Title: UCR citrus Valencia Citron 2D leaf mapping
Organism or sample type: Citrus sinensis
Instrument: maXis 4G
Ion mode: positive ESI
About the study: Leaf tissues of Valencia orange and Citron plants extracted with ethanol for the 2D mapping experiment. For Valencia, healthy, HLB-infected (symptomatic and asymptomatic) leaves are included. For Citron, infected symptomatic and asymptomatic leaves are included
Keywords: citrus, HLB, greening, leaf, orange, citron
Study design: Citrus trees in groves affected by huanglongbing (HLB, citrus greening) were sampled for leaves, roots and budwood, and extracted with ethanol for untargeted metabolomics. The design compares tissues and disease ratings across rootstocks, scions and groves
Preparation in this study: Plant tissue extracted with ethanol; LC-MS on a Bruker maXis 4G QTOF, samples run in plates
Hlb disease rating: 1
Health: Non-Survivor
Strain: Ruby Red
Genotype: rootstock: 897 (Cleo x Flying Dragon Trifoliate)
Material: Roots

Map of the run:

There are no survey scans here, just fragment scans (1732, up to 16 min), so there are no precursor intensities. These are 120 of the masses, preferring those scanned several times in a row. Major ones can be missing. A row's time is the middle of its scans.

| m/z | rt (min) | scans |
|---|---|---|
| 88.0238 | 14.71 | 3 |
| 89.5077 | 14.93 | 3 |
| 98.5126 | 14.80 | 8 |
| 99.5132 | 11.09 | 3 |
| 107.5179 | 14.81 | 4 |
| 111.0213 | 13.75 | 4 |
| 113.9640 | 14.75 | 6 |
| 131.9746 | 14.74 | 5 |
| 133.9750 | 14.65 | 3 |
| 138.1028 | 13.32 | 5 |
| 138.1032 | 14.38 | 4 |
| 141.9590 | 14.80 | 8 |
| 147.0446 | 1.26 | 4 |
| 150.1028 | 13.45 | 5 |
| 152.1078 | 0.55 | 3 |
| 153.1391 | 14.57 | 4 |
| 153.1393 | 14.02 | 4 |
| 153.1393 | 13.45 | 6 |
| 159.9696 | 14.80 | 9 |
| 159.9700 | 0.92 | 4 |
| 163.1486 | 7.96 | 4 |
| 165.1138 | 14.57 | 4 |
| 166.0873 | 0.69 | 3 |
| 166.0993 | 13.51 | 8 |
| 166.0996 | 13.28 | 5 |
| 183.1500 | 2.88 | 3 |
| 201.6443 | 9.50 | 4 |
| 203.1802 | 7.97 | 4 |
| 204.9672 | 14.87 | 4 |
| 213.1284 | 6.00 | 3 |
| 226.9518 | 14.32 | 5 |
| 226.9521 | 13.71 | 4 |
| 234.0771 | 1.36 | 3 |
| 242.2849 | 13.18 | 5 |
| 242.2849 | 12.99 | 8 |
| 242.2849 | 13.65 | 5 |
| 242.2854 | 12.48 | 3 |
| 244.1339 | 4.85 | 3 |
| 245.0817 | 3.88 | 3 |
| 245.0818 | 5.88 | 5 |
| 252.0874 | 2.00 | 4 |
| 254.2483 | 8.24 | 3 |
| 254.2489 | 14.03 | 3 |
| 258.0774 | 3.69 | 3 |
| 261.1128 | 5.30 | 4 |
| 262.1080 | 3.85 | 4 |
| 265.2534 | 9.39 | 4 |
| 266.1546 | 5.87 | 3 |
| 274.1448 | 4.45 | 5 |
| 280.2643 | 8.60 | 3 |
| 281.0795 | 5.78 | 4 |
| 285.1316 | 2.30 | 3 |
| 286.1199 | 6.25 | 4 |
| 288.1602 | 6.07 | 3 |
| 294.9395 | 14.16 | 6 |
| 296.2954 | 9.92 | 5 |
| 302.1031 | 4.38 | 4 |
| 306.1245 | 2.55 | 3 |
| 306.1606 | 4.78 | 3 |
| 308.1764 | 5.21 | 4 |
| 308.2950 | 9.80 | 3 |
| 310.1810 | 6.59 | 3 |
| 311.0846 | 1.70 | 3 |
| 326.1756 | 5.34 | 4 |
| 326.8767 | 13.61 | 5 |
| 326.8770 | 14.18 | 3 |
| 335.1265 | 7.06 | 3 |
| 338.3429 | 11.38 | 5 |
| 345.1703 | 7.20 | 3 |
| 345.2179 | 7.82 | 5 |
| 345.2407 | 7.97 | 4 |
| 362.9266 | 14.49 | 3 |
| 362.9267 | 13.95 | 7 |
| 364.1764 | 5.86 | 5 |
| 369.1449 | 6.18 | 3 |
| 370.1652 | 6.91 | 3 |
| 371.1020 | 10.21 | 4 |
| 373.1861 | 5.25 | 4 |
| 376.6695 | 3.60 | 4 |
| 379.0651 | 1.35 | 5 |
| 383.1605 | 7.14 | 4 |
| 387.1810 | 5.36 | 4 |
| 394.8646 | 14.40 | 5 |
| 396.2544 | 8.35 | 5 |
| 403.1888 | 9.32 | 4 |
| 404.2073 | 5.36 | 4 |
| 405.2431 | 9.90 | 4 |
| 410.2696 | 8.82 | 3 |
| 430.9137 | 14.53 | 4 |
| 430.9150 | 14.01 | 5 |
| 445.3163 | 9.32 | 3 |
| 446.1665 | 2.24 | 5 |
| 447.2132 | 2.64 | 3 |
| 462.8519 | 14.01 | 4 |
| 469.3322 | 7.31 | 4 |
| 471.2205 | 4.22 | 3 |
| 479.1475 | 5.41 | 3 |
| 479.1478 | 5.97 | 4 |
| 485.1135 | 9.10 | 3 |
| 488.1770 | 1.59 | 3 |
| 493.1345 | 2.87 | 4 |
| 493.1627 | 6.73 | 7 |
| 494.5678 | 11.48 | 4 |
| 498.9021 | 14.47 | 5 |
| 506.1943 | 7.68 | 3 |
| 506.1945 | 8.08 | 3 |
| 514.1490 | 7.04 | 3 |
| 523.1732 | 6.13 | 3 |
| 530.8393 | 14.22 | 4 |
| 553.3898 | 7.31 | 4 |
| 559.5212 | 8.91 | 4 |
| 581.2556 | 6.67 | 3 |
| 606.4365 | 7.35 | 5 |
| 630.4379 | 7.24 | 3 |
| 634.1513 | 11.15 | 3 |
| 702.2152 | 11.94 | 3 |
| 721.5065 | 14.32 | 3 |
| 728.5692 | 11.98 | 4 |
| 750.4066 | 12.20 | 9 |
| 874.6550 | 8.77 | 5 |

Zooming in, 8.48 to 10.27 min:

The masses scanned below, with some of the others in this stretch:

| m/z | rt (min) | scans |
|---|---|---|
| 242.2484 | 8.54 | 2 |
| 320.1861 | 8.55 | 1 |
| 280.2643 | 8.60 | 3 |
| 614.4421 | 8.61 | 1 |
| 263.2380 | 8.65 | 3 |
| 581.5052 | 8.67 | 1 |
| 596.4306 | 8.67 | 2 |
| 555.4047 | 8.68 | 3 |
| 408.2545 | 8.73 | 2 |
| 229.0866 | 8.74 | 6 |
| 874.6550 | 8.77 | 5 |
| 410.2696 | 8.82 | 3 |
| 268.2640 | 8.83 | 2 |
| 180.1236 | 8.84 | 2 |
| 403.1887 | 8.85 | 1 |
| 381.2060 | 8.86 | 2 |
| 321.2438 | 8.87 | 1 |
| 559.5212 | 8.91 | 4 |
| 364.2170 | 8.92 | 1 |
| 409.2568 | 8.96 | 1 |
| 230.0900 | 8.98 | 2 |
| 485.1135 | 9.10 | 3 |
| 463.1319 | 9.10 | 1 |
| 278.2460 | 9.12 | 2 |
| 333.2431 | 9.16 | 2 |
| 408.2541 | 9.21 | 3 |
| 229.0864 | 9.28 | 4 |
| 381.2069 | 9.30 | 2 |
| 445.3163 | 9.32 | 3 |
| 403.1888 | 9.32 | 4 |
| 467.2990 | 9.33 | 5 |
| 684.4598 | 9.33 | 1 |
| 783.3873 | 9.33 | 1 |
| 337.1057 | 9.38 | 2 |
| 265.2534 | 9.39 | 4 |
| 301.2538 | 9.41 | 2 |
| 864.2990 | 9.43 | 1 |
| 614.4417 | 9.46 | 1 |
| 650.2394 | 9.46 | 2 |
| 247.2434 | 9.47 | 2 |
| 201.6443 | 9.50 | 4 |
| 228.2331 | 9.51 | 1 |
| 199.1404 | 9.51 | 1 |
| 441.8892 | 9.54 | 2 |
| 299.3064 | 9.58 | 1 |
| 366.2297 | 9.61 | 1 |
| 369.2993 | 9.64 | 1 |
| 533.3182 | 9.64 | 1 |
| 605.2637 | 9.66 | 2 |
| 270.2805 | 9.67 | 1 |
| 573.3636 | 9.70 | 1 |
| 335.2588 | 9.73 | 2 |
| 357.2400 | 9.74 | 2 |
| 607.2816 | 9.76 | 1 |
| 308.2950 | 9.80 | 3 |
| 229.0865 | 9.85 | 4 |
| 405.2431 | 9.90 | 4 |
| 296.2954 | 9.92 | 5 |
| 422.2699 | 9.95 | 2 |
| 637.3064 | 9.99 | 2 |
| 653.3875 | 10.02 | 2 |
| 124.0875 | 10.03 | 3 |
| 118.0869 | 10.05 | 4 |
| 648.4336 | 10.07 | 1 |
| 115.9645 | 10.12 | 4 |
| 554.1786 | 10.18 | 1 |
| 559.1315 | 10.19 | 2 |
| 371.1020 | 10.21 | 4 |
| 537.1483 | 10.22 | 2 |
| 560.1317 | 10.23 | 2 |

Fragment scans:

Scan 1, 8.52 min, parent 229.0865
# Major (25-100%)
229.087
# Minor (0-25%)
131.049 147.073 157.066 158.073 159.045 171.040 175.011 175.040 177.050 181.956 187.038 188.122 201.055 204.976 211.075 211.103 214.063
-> Ion formula C14H13O3+; adduct and structure open.

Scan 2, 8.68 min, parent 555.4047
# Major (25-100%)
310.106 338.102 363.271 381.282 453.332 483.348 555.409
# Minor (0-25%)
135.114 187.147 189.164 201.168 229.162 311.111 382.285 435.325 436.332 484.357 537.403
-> Fragment formulas: 483.348 C31H47O4+, 453.332 C30H45O3+, 381.282 C26H37O2+. Ion formula C35H55O5+; adduct and structure open.

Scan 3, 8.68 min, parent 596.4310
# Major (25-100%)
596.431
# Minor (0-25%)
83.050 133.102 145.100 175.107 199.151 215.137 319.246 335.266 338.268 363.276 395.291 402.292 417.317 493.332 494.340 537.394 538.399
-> Ion formula C37H58NO5+; adduct and structure open. Another ion of the same compound would help confirm this.

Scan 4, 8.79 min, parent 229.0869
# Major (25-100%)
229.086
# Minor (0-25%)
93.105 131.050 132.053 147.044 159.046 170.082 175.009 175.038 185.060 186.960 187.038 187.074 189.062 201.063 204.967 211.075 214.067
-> Peaks explained: 187.074 C12H11O2+, 187.038 C11H7O3+, 175.038 C10H7O3+, 147.044 C9H7O2+. Ion formula C14H13O3+; adduct and structure open. Likely class: Coumarins and derivatives.
Chance of each structure:
- angenomalin, C=C(C)C1Cc2c(ccc3ccc(=O)oc23)O1 as [M+H]+: 0.15
- Marmesin, CC(C)(O)C1Cc2cc3ccc(=O)oc3cc2O1 as [M+H-H2O]+: 0.05
- 2-prop-1-en-2-yl-2,3-dihydrofuro[2,3-g]chromen-6-one, C=C(C)C1Cc2cc3oc(=O)ccc3cc2O1 as [M+H]+: 0.05
- not listed: 0.75

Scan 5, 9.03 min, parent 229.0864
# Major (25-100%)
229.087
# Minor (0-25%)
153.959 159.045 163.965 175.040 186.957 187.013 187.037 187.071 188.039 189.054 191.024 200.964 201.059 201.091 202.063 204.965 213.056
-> Ion formula C14H13O3+; adduct and structure open. Likely class: Coumarins and derivatives.
Chance of each structure:
- Marmesin, CC(C)(O)C1Cc2cc3ccc(=O)oc3cc2O1 as [M+H-H2O]+: 0.10
- angenomalin, C=C(C)C1Cc2c(ccc3ccc(=O)oc23)O1 as [M+H]+: 0.06
- CC1(C)Oc2ccc3ccc(=O)oc3c2CC1O as [M+H-H2O]+: 0.06
- not listed: 0.78

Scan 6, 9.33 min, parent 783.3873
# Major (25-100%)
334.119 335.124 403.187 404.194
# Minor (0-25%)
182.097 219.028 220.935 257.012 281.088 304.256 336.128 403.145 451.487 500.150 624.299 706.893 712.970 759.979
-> Ion formula C48H56NaO8+; adduct and structure open. Another ion of the same compound would help confirm this.

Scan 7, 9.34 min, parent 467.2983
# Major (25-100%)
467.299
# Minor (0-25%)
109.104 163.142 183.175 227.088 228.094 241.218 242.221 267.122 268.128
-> Tentative composition C24H44NaO7+. Another ion of the same compound would help confirm this.

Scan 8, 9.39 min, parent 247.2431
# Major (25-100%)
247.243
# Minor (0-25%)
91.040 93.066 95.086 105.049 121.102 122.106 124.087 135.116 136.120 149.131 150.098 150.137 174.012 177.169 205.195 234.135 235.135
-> Mass differences fit C3H6 to 205.195. Peaks explained: 205.195 C15H25+, 149.131 C11H17+, 135.116 C10H15+, 121.102 C9H13+, 95.086 C7H11+. Tentative composition C18H31+.

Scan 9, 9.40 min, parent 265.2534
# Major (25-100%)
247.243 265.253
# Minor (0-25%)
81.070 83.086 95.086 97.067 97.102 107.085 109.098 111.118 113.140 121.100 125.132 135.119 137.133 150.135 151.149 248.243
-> Ion formula C18H33O+; adduct and structure open. Likely class: Fatty Acyls.

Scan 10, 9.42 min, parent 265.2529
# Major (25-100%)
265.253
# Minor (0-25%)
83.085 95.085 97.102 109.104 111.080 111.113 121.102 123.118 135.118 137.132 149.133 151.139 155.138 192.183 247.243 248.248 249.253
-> Mass differences fit H2O to 247.243. Peaks explained: 247.243 C18H31+, 135.118 C10H15+, 123.118 C9H15+, 121.102 C9H13+, 97.102 C7H13+, 95.085 C7H11+. Likely formula C18H34O2 ([M+H-H2O]+, ion C18H33O+).

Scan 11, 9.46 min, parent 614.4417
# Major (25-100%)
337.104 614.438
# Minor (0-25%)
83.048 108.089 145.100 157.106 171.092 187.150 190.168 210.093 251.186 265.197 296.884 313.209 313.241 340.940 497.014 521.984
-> Tentative composition C37H60NO6+. A better scan would help confirm this.

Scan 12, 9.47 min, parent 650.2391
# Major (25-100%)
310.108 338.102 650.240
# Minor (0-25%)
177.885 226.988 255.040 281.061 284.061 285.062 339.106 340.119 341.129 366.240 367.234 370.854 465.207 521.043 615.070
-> Likely formula C38H35NO9 ([M+H]+, ion C38H36NO9+). A better scan would help confirm this.

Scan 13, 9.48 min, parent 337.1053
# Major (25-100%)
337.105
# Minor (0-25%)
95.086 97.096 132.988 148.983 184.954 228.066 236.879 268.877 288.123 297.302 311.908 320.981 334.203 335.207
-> Tentative composition C20H17O5+. May be an in-source fragment.

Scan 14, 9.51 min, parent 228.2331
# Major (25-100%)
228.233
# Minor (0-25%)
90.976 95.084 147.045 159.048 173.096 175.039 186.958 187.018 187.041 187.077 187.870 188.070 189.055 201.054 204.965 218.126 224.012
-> Tentative composition C14H30NO+. A better scan would help confirm this.

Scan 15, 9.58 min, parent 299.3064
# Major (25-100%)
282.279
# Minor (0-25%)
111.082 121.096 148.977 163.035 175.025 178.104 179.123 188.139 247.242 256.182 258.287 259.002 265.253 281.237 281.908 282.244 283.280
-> Mass differences fit NH3 to 282.279. Likely formula C18H38N2O ([M+H]+, ion C18H39N2O+).

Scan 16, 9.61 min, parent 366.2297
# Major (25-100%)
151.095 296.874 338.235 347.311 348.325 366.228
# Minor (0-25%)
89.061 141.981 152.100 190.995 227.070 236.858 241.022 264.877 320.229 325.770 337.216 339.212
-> Mass differences fit CO to 338.235. Small ions: 89.061 C4H9O2+. Commonly read as 89.061 (polyethylene glycol unit), though other structures fit.

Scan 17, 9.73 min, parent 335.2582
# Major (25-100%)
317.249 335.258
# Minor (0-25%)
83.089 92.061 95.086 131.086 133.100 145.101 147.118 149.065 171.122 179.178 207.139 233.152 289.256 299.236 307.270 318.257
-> Assigned product ions: 317.249 C21H33O2+, 207.139 C13H19O2+, 179.178 C13H23+. Ion formula C21H35O3+; adduct and structure open.

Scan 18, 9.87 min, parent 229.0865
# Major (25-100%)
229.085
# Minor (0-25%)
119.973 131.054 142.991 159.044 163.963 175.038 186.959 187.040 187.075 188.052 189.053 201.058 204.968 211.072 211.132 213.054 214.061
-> Peaks explained: 213.054 C13H9O3+, 189.053 C11H9O3+, 187.075 C12H11O2+, 187.040 C11H7O3+, 175.038 C10H7O3+, 159.044 C10H7O2+. Ion formula C14H13O3+; adduct and structure open. Likely class: Coumarins and derivatives.

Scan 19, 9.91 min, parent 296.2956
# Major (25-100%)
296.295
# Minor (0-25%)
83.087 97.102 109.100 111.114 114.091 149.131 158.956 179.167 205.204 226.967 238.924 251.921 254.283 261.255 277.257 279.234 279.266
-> Mass differences fit C2H2O to 254.283. Tentative composition C19H38NO+.

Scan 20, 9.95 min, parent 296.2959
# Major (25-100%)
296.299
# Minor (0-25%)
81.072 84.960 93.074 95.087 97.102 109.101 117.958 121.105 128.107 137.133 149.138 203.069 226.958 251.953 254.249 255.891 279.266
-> Mass differences fit C3H6 to 254.249. Small ions: 137.133 C10H17+, 109.101 C8H13+, 97.102 C7H13+, 95.087 C7H11+.

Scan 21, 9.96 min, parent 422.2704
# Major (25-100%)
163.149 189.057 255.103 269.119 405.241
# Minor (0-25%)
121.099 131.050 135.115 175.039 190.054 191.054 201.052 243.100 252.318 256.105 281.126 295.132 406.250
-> Mass differences fit NH3 to 405.241. Small ions: 163.149 C12H19+.

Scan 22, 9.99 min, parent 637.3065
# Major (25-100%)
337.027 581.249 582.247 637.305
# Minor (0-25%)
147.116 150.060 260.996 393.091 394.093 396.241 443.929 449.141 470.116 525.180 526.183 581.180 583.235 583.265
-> Tentative composition C33H51O8P2+.

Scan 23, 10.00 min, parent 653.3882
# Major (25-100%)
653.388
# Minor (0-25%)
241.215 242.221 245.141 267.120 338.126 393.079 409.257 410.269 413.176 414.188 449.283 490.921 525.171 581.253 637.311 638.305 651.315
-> Likely formula C33H58O11 ([M+Na]+, ion C33H58NaO11+). A better scan would help confirm this.

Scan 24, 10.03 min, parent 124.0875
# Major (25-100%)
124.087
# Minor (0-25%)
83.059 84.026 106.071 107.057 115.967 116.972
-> Ion formula C6H10N3+; adduct and structure open. A better scan would help confirm this.

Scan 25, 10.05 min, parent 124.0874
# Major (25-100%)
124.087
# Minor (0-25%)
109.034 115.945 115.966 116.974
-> Likely formula C6H9N3 ([M+H]+, ion C6H10N3+).

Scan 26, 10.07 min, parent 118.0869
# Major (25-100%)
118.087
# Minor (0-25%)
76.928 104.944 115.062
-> Tentative composition C5H12NO2+.

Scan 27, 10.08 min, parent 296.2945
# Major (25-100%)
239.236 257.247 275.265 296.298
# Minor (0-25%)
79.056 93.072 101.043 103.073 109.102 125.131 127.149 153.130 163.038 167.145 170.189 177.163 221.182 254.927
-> Small ions: 170.189 C11H24N+, 127.149 C9H19+, 125.131 C9H17+, 109.102 C8H13+, 79.056 C6H7+.

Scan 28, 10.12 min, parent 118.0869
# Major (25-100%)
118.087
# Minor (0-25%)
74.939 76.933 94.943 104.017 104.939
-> Tentative composition C5H12NO2+.

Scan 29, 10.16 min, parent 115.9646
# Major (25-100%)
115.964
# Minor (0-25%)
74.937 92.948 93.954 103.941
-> Reads as inorganic or metal-containing ion.

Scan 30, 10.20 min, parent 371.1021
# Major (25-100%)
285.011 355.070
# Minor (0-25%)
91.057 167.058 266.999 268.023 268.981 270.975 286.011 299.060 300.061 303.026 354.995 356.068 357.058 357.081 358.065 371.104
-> Reads as siloxane background ion.

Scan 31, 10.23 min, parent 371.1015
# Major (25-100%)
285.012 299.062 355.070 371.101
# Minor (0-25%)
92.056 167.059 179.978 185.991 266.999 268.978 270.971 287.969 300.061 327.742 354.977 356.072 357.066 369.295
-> Reads as siloxane background ion.

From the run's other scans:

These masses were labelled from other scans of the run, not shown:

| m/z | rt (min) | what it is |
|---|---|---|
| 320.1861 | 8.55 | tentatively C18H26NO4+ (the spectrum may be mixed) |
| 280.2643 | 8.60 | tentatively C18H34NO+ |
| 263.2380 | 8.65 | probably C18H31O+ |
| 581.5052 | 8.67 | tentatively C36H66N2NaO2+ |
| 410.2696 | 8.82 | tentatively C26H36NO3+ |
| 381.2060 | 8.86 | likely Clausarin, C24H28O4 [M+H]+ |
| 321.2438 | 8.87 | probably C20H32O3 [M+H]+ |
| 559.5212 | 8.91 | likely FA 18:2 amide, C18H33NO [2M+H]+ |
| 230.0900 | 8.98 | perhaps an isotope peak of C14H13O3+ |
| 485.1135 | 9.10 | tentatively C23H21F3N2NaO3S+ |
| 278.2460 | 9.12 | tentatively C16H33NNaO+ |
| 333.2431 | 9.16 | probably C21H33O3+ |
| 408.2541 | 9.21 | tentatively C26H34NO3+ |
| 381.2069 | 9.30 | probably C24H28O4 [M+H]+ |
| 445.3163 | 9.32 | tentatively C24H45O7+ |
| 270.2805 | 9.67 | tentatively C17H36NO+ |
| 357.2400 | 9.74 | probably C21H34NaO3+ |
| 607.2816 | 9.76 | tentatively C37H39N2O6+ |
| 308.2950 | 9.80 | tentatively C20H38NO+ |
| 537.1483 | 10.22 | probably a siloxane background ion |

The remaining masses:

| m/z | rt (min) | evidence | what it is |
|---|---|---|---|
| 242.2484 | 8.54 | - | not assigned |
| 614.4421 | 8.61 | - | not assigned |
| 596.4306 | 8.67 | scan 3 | probably C37H58NO5+ |
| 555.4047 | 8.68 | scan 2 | C35H55O5+ |
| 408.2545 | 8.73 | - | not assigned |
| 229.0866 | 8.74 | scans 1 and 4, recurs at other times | C14H13O3+ (perhaps background, or a peak's tail) |
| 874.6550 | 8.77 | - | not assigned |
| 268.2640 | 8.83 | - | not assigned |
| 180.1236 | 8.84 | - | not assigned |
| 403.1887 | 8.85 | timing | probably [M+Na]+ of the molecule that gives 381.2060 (likely Clausarin) |
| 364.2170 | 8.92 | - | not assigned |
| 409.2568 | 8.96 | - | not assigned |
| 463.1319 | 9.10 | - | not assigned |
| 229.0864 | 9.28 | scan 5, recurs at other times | C14H13O3+ (perhaps background, or a peak's tail) |
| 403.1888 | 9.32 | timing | probably [M+Na]+ of the molecule that gives 381.2069 (C24H28O4) |
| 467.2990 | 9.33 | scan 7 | tentatively C24H44NaO7+ |
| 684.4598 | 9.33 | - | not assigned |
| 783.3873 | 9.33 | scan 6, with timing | probably [2M+Na]+ of the molecule that gives 381.2069 (C24H28O4) |
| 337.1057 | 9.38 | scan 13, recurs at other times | tentatively C20H17O5+ (perhaps background, or a peak's tail) |
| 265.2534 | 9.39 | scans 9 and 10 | probably C18H34O2 [M+H-H2O]+ |
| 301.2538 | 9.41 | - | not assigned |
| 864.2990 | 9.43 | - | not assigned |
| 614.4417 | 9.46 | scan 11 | tentatively C37H60NO6+ |
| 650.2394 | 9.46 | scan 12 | probably C38H35NO9 [M+H]+ |
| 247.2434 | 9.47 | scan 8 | tentatively C18H31+ |
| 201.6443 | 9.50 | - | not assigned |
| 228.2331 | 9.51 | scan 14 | tentatively C14H30NO+ |
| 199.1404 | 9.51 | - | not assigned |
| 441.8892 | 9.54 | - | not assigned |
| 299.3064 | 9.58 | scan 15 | probably C18H38N2O [M+H]+ |
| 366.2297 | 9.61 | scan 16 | not assigned |
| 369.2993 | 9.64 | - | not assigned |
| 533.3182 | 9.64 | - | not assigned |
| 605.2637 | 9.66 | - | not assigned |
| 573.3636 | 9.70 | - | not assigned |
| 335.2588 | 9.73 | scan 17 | C21H35O3+ |
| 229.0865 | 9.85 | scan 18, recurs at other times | C14H13O3+ (perhaps background, or a peak's tail) |
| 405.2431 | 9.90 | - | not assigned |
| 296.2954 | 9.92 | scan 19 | tentatively C19H38NO+ |
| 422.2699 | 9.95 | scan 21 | not assigned |
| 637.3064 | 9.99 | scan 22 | tentatively C33H51O8P2+ |
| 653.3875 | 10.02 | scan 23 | probably C33H58O11 [M+Na]+ |
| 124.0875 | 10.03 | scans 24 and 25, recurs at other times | probably C6H9N3 [M+H]+ (perhaps background, or a peak's tail) |
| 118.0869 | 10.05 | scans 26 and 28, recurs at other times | tentatively C5H12NO2+ (perhaps background, or a peak's tail) |
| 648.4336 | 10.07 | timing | probably [M+NH4]+ of the molecule that gives 653.3875 (C33H58O11) |
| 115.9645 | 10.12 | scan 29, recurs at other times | probably an inorganic or metal-containing ion (perhaps background, or a peak's tail) |
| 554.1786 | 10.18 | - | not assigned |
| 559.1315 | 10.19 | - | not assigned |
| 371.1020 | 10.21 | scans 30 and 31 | probably a siloxane background ion |
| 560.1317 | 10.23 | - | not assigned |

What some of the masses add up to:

- At 8.86 min, 2 masses probably come from one molecule, likely Clausarin (C24H28O4): 381.2060 [M+H]+ and 403.1887 [M+Na]+.
- At 9.30 min, 3 masses probably come from one molecule, C24H28O4: 381.2069 [M+H]+, 403.1888 [M+Na]+ and 783.3873 [2M+Na]+.
- At 10.02 min, 2 masses probably come from one molecule, C33H58O11: 653.3875 [M+Na]+ and 648.4336 [M+NH4]+.